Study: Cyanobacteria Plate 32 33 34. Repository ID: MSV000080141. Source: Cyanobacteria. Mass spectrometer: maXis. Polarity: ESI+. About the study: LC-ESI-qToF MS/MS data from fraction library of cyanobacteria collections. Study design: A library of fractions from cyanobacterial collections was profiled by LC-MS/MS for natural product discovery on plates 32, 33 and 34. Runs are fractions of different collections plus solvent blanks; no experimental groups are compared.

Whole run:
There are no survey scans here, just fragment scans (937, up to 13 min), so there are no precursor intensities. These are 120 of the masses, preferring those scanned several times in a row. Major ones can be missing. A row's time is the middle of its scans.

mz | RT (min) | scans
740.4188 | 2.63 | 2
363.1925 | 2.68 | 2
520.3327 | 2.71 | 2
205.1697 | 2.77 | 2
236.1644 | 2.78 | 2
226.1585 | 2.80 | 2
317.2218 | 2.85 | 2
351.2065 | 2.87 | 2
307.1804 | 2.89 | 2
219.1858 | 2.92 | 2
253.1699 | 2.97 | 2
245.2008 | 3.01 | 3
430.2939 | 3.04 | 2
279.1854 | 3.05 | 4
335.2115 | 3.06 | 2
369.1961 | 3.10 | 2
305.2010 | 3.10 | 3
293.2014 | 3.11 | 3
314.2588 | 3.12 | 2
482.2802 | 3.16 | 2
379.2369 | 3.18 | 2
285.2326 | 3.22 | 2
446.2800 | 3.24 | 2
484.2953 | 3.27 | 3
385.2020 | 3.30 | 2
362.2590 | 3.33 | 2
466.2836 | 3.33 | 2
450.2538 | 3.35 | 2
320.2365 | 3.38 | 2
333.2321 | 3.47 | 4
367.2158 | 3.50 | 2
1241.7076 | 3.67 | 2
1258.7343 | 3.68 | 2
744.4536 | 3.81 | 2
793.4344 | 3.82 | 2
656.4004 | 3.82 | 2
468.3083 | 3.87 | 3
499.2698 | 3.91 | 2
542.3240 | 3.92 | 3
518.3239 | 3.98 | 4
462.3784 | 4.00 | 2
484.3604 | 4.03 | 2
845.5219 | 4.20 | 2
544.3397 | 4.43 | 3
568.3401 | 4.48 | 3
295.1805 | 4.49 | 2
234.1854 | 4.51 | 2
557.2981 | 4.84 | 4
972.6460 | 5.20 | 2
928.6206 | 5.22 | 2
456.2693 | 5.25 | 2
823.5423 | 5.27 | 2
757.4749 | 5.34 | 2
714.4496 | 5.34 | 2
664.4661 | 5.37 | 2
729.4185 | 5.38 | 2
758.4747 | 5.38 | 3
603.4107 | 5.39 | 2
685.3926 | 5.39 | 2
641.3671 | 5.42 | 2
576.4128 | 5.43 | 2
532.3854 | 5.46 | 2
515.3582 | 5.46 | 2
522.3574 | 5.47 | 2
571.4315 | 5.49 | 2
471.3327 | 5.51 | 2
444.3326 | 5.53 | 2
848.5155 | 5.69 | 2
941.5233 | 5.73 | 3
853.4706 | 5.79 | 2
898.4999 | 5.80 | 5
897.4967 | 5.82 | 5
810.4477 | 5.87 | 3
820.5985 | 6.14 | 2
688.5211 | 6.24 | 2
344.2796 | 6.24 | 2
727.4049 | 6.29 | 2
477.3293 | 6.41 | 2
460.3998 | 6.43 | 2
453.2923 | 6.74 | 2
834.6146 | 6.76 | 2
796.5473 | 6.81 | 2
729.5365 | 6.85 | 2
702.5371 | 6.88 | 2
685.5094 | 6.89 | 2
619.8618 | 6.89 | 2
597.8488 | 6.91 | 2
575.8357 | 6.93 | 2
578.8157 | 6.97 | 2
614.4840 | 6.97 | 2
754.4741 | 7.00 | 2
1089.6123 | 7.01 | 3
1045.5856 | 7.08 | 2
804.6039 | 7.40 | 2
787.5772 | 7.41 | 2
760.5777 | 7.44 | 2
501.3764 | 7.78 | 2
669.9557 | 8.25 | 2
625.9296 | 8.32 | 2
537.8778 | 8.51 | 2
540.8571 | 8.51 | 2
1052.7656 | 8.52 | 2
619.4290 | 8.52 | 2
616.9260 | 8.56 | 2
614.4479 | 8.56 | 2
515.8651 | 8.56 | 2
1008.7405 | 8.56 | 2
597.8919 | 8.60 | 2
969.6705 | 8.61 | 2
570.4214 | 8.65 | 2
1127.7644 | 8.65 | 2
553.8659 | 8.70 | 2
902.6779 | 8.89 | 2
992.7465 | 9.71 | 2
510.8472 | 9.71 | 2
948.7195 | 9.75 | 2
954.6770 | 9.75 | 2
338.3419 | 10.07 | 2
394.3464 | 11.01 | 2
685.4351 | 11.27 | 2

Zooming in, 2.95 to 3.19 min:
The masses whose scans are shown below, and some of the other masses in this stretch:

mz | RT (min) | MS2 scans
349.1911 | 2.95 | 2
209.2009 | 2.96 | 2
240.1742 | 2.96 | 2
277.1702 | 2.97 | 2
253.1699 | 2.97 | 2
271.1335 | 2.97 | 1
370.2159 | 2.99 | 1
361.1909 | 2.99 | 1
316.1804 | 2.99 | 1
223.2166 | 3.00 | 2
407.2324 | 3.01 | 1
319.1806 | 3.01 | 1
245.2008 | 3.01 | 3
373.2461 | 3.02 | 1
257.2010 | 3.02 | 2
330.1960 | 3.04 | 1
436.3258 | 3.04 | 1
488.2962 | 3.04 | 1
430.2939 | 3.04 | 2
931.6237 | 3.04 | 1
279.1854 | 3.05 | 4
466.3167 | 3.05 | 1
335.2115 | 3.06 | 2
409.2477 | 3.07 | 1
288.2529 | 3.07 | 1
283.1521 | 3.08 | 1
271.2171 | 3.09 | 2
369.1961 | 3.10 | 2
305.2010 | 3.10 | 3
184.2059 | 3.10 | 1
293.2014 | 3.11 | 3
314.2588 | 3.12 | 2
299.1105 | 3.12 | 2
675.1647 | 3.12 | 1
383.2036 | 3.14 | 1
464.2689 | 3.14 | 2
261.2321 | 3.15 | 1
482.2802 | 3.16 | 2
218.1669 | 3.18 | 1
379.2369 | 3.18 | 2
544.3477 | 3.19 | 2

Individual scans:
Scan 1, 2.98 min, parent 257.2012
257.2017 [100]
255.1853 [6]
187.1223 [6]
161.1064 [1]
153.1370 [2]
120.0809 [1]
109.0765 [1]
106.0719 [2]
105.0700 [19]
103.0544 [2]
Composition C17H25N2+; not identified further. (p = 0.99).
Fragment ions:
103.0544 C8H7+
105.0700 C8H9+
187.1223 C12H15N2+ (C5H10 lost)
257.2017 C17H25N2+ (precursor)

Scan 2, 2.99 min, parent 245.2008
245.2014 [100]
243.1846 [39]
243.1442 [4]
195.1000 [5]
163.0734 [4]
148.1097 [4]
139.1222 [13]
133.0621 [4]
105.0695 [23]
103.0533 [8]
Ion C16H25N2+, likely [M+H]+ of C16H24N2; structure open.

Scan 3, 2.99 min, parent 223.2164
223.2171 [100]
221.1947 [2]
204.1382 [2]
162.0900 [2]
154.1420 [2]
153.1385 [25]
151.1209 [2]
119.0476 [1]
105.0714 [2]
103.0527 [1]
Ion C14H27N2+, likely [M+H]+ of C14H26N2; structure open. (p = 0.89). Likely class: Azoles. A better scan would help confirm this.
Fragment ions:
153.1385 C9H17N2+ (C5H10 lost)
223.2171 C14H27N2+ (precursor)

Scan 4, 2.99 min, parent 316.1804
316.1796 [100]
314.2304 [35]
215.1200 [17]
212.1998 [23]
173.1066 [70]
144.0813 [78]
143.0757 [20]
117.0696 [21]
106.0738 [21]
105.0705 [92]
Ion C21H22N3+, likely [M+H]+ of C21H21N3; structure open. (p = 0.72).
Fragment ions:
105.0705 C8H9+
117.0696 C9H9+
144.0813 C10H10N+
173.1066 C11H13N2+
316.1796 C21H22N3+ (precursor)

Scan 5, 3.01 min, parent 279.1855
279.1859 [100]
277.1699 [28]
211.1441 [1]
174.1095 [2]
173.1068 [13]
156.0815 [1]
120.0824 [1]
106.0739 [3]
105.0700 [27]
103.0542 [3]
Ion C19H23N2+, likely [M+H]+ of C19H22N2; structure open. (p = 0.84).
Fragment ions:
103.0542 C8H7+
105.0700 C8H9+
173.1068 C11H13N2+
279.1859 C19H23N2+ (precursor)

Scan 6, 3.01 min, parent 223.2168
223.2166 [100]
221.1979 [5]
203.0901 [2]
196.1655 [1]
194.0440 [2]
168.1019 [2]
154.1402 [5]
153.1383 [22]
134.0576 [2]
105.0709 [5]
Ion C14H27N2+, likely [M+H]+ of C14H26N2; structure open. (p = 0.95).
Fragment ions:
105.0709 C8H9+
153.1383 C9H17N2+ (C5H10 lost)
223.2166 C14H27N2+ (precursor)

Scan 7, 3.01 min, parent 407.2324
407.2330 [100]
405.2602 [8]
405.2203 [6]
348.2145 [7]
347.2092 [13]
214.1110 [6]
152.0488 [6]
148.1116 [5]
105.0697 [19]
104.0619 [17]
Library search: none. Formula: undetermined. Losses from the precursor: C2H4O2 to 347.2092. Small ions: 148.1116 C10H14N+, 105.0697 C8H9+.

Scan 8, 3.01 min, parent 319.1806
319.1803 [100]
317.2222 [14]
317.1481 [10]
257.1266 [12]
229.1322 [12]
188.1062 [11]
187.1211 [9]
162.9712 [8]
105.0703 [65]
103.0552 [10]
Ion C21H23N2O+, likely [M+H]+ of C21H22N2O; structure open. (p = 0.82).
Fragment ions:
103.0552 C8H7+
105.0703 C8H9+
188.1062 C12H14NO+
229.1322 C14H17N2O+ (C7H6 lost)
319.1803 C21H23N2O+ (precursor)

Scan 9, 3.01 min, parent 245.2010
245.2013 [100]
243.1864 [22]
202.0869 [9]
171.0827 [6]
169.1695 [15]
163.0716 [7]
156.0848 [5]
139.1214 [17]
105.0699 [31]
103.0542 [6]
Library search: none. Formula: undetermined. Small ions: 105.0699 C8H9+, 103.0542 C8H7+.

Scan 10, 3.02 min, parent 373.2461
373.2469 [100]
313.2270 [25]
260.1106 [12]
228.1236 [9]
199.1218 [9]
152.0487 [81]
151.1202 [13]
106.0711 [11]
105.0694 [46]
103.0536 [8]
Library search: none. Formula: undetermined. Small ions: 105.0694 C8H9+, 103.0536 C8H7+.

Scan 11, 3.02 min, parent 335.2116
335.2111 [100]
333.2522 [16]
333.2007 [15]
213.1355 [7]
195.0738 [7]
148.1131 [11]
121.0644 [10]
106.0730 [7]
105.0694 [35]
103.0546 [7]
Ion formula probably C22H27N2O+.

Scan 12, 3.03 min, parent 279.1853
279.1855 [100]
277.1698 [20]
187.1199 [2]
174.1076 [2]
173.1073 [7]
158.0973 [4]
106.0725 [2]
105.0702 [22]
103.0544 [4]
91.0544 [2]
Ion C19H23N2+, likely [M+H]+ of C19H22N2; structure open. (p = 0.83).
Fragment ions:
91.0544 C7H7+
103.0544 C8H7+
105.0702 C8H9+
158.0973 C11H12N+
173.1073 C11H13N2+
279.1855 C19H23N2+ (precursor)

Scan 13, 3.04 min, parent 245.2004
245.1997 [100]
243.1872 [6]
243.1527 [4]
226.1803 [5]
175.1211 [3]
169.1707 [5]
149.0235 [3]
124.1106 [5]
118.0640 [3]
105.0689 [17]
Ion formula probably C16H25N2+. A better scan would help confirm this.

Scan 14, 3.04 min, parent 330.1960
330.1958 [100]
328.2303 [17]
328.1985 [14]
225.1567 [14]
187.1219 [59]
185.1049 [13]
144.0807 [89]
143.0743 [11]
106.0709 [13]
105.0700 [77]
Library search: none. Formula: undetermined. Small ions: 144.0807 C10H10N+, 105.0700 C8H9+.

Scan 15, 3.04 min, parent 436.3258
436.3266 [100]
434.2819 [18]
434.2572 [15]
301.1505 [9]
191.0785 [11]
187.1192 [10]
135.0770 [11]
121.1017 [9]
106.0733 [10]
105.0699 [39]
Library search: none. Formula: undetermined. Small ions: 121.1017 C9H13+, 105.0699 C8H9+.

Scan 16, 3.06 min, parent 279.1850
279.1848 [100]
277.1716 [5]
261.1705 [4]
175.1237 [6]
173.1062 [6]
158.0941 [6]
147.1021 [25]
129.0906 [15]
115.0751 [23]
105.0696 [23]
Ion formula probably C19H23N2+. A better scan would help confirm this.

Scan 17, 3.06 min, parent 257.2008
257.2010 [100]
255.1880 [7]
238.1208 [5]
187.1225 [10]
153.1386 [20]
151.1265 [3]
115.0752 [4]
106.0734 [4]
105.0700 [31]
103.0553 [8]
Ion formula probably C17H25N2+. (p = 0.60).
Fragment ions:
105.0700 C8H9+
153.1386 C9H17N2+
187.1225 C12H15N2+ (C5H10 lost)
257.2010 C17H25N2+ (precursor)

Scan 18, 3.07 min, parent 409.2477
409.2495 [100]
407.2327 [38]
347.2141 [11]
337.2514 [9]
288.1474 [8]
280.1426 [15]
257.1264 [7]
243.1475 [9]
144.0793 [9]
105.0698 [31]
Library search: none. Formula: undetermined. Small ions: 105.0698 C8H9+.

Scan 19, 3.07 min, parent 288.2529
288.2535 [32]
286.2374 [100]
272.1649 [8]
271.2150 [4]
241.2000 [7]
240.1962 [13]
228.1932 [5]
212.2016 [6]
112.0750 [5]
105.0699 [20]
Ion formula probably C16H34NO3+.

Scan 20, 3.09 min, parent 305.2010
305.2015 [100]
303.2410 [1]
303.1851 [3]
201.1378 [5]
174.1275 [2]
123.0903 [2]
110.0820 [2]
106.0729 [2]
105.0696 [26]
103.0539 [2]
Composition C21H25N2+; not identified further. (p = 1.00).
Fragment ions:
103.0539 C8H7+
105.0696 C8H9+
174.1275 C12H16N+
201.1378 C13H17N2+
305.2015 C21H25N2+ (precursor)

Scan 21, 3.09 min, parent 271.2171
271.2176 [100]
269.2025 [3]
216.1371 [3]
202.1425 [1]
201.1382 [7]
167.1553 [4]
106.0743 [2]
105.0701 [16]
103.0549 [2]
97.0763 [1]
Ion formula probably C18H27N2+. (p = 0.69).
Fragment ions:
97.0763 C5H9N2+
103.0549 C8H7+
105.0701 C8H9+
167.1553 C10H19N2+
201.1382 C13H17N2+ (C5H10 lost)
271.2176 C18H27N2+ (precursor)

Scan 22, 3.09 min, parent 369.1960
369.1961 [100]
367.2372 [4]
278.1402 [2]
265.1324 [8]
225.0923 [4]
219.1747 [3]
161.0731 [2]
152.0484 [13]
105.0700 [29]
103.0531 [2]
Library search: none. Formula: undetermined. Small ions: 105.0700 C8H9+.

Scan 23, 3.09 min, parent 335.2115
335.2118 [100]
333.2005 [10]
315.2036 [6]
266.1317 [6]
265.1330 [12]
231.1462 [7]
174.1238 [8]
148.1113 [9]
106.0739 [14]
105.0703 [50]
Ion C22H27N2O+, likely [M+H]+ of C22H26N2O; structure open. (p = 0.82).
Fragment ions:
105.0703 C8H9+
148.1113 C10H14N+
265.1330 C17H17N2O+ (C5H10 lost)
335.2118 C22H27N2O+ (precursor)

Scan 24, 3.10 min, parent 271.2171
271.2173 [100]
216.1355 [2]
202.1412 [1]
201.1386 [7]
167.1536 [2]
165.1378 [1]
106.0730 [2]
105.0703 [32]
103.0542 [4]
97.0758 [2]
Ion formula probably C18H27N2+. (p = 0.69).
Fragment ions:
97.0758 C5H9N2+
103.0542 C8H7+
105.0703 C8H9+
165.1378 C10H17N2+
167.1536 C10H19N2+
201.1386 C13H17N2+ (C5H10 lost)
271.2173 C18H27N2+ (precursor)

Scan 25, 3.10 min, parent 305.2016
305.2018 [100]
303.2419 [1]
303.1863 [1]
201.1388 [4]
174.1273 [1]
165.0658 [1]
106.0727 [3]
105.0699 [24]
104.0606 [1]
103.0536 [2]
Composition C21H25N2+; not identified further. (p = 1.00).
Fragment ions:
103.0536 C8H7+
105.0699 C8H9+
201.1388 C13H17N2+
305.2018 C21H25N2+ (precursor)

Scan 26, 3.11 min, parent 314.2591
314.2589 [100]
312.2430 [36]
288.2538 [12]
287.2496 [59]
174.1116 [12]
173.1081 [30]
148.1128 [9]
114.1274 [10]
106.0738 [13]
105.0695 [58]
Ion formula probably C20H32N3+. (p = 0.61).
Fragment ions:
105.0695 C8H9+
114.1274 C7H16N+
148.1128 C10H14N+
173.1081 C11H13N2+
287.2496 C19H31N2+ (HCN lost)
314.2589 C20H32N3+ (precursor)

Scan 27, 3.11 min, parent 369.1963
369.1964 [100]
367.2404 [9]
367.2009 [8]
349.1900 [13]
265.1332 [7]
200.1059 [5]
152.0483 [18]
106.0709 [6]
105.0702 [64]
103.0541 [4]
Ion formula probably C25H25N2O+. (p = 0.58).
Fragment ions:
103.0541 C8H7+
105.0702 C8H9+
200.1059 C13H14NO+
265.1332 C17H17N2O+
369.1964 C25H25N2O+ (precursor)

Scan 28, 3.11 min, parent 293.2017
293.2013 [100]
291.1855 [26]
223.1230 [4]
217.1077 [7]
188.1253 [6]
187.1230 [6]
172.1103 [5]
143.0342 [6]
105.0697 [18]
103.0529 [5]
Ion C20H25N2+, likely [M+H]+ of C20H24N2; structure open.

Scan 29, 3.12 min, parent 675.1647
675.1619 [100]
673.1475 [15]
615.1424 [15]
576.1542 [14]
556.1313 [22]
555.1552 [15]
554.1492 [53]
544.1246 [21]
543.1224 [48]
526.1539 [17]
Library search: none. Formula: undetermined. Losses from the precursor: C2H4O2 to 615.1424, C5H8O4 to 543.1224.

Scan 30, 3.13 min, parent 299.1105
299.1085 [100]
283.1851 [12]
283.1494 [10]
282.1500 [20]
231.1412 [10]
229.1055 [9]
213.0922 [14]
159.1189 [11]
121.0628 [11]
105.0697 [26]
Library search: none. Formula: undetermined. Small ions: 105.0697 C8H9+.

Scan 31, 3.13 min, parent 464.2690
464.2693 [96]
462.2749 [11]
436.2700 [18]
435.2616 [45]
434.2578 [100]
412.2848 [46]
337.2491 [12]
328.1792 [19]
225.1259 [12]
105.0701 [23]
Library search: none. Formula: undetermined. Losses from the precursor: CH2O to 434.2578. Small ions: 105.0701 C8H9+.

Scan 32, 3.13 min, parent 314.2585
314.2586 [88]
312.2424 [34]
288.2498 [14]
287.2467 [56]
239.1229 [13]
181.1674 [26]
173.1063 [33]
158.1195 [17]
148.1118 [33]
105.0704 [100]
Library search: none. Candidate ion formulas, none certain: C20H32N3+, score 0.28. Losses from the precursor: HCN to 287.2467. Small ions: 148.1118 C10H14N+, 105.0704 C8H9+.

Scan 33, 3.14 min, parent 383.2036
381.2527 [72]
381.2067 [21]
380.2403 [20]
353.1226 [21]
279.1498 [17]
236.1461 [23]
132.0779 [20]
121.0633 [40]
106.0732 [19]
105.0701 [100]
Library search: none. Formula: undetermined. Small ions: 105.0701 C8H9+.

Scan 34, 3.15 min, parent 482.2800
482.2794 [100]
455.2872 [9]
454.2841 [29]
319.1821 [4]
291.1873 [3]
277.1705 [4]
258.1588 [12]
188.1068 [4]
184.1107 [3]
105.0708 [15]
Ion formula probably C31H36N3O2+. (p = 0.50).
Fragment ions:
105.0708 C8H9+
184.1107 C13H14N+
188.1068 C12H14NO+
258.1588 C15H20N3O+
277.1705 C19H21N2+
291.1873 C20H23N2+
319.1821 C21H23N2O+
454.2841 C30H36N3O+ (CO lost)
482.2794 C31H36N3O2+ (precursor)
Candidates for C31H35N3O2 [M+H]+, with the chance of each:
18% O=C1C(Cc2ccccc2)NC(=O)C2(CCN(CCc3ccccc3)CC2)N1CCc1ccccc1
82% something else

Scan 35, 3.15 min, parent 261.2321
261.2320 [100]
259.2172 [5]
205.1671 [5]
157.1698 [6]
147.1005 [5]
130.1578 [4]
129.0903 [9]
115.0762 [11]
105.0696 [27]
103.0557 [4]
Ion formula probably C17H29N2+. A better scan would help confirm this.

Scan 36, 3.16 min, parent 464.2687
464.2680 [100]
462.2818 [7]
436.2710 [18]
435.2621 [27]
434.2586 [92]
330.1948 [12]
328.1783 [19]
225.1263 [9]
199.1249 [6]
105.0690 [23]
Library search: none. Formula: undetermined. Losses from the precursor: CO to 436.2710, CH2O to 434.2586.

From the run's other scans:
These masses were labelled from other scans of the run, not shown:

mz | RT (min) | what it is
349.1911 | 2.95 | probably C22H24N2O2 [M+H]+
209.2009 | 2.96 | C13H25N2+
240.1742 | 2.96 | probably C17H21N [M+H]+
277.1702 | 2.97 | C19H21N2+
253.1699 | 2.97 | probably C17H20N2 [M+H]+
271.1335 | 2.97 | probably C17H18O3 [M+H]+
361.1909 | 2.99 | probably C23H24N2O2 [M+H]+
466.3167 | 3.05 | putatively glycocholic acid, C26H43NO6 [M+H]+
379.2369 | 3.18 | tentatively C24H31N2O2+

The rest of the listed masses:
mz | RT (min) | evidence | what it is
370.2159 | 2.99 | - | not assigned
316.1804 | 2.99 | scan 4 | probably C21H21N3 [M+H]+
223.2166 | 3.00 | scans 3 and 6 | probably C14H26N2 [M+H]+
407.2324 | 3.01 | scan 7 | not assigned
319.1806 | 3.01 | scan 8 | probably C21H22N2O [M+H]+
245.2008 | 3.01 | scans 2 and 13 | probably C16H24N2 [M+H]+
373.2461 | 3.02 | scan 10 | not assigned
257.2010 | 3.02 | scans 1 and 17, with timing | probably [M+NH4]+ of the molecule that gives 240.1742 (C17H21N)
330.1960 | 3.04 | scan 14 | not assigned
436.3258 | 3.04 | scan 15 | not assigned
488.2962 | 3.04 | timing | probably [M+Na]+ of the molecule that gives 466.3167 (putatively glycocholic acid)
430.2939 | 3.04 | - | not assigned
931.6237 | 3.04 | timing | probably [2M+H]+ of the molecule that gives 466.3167 (putatively glycocholic acid)
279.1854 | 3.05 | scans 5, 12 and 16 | probably C19H22N2 [M+H]+
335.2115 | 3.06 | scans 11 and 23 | probably C22H26N2O [M+H]+
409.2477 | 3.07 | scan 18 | not assigned
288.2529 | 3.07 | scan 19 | tentatively C16H34NO3+
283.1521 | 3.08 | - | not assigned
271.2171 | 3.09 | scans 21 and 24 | tentatively C18H27N2+
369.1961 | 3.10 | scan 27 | tentatively C25H25N2O+
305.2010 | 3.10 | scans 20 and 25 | C21H25N2+
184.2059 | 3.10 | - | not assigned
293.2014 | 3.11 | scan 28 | probably C20H24N2 [M+H]+
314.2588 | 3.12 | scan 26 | tentatively C20H32N3+
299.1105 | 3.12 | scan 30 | not assigned
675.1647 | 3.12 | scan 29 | not assigned
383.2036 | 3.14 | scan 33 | not assigned
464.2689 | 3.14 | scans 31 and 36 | not assigned
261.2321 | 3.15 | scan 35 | tentatively C17H29N2+
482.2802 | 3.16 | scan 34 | tentatively C31H36N3O2+
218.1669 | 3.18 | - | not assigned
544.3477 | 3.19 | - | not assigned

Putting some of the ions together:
- At 2.96 min, 2 masses probably come from one molecule, C17H21N: 240.1742 [M+H]+ and 257.2010 [M+NH4]+.
- At 3.05 min, 3 masses probably come from one molecule, putatively glycocholic acid (C26H43NO6): 466.3167 [M+H]+, 488.2962 [M+Na]+ and 931.6237 [2M+H]+.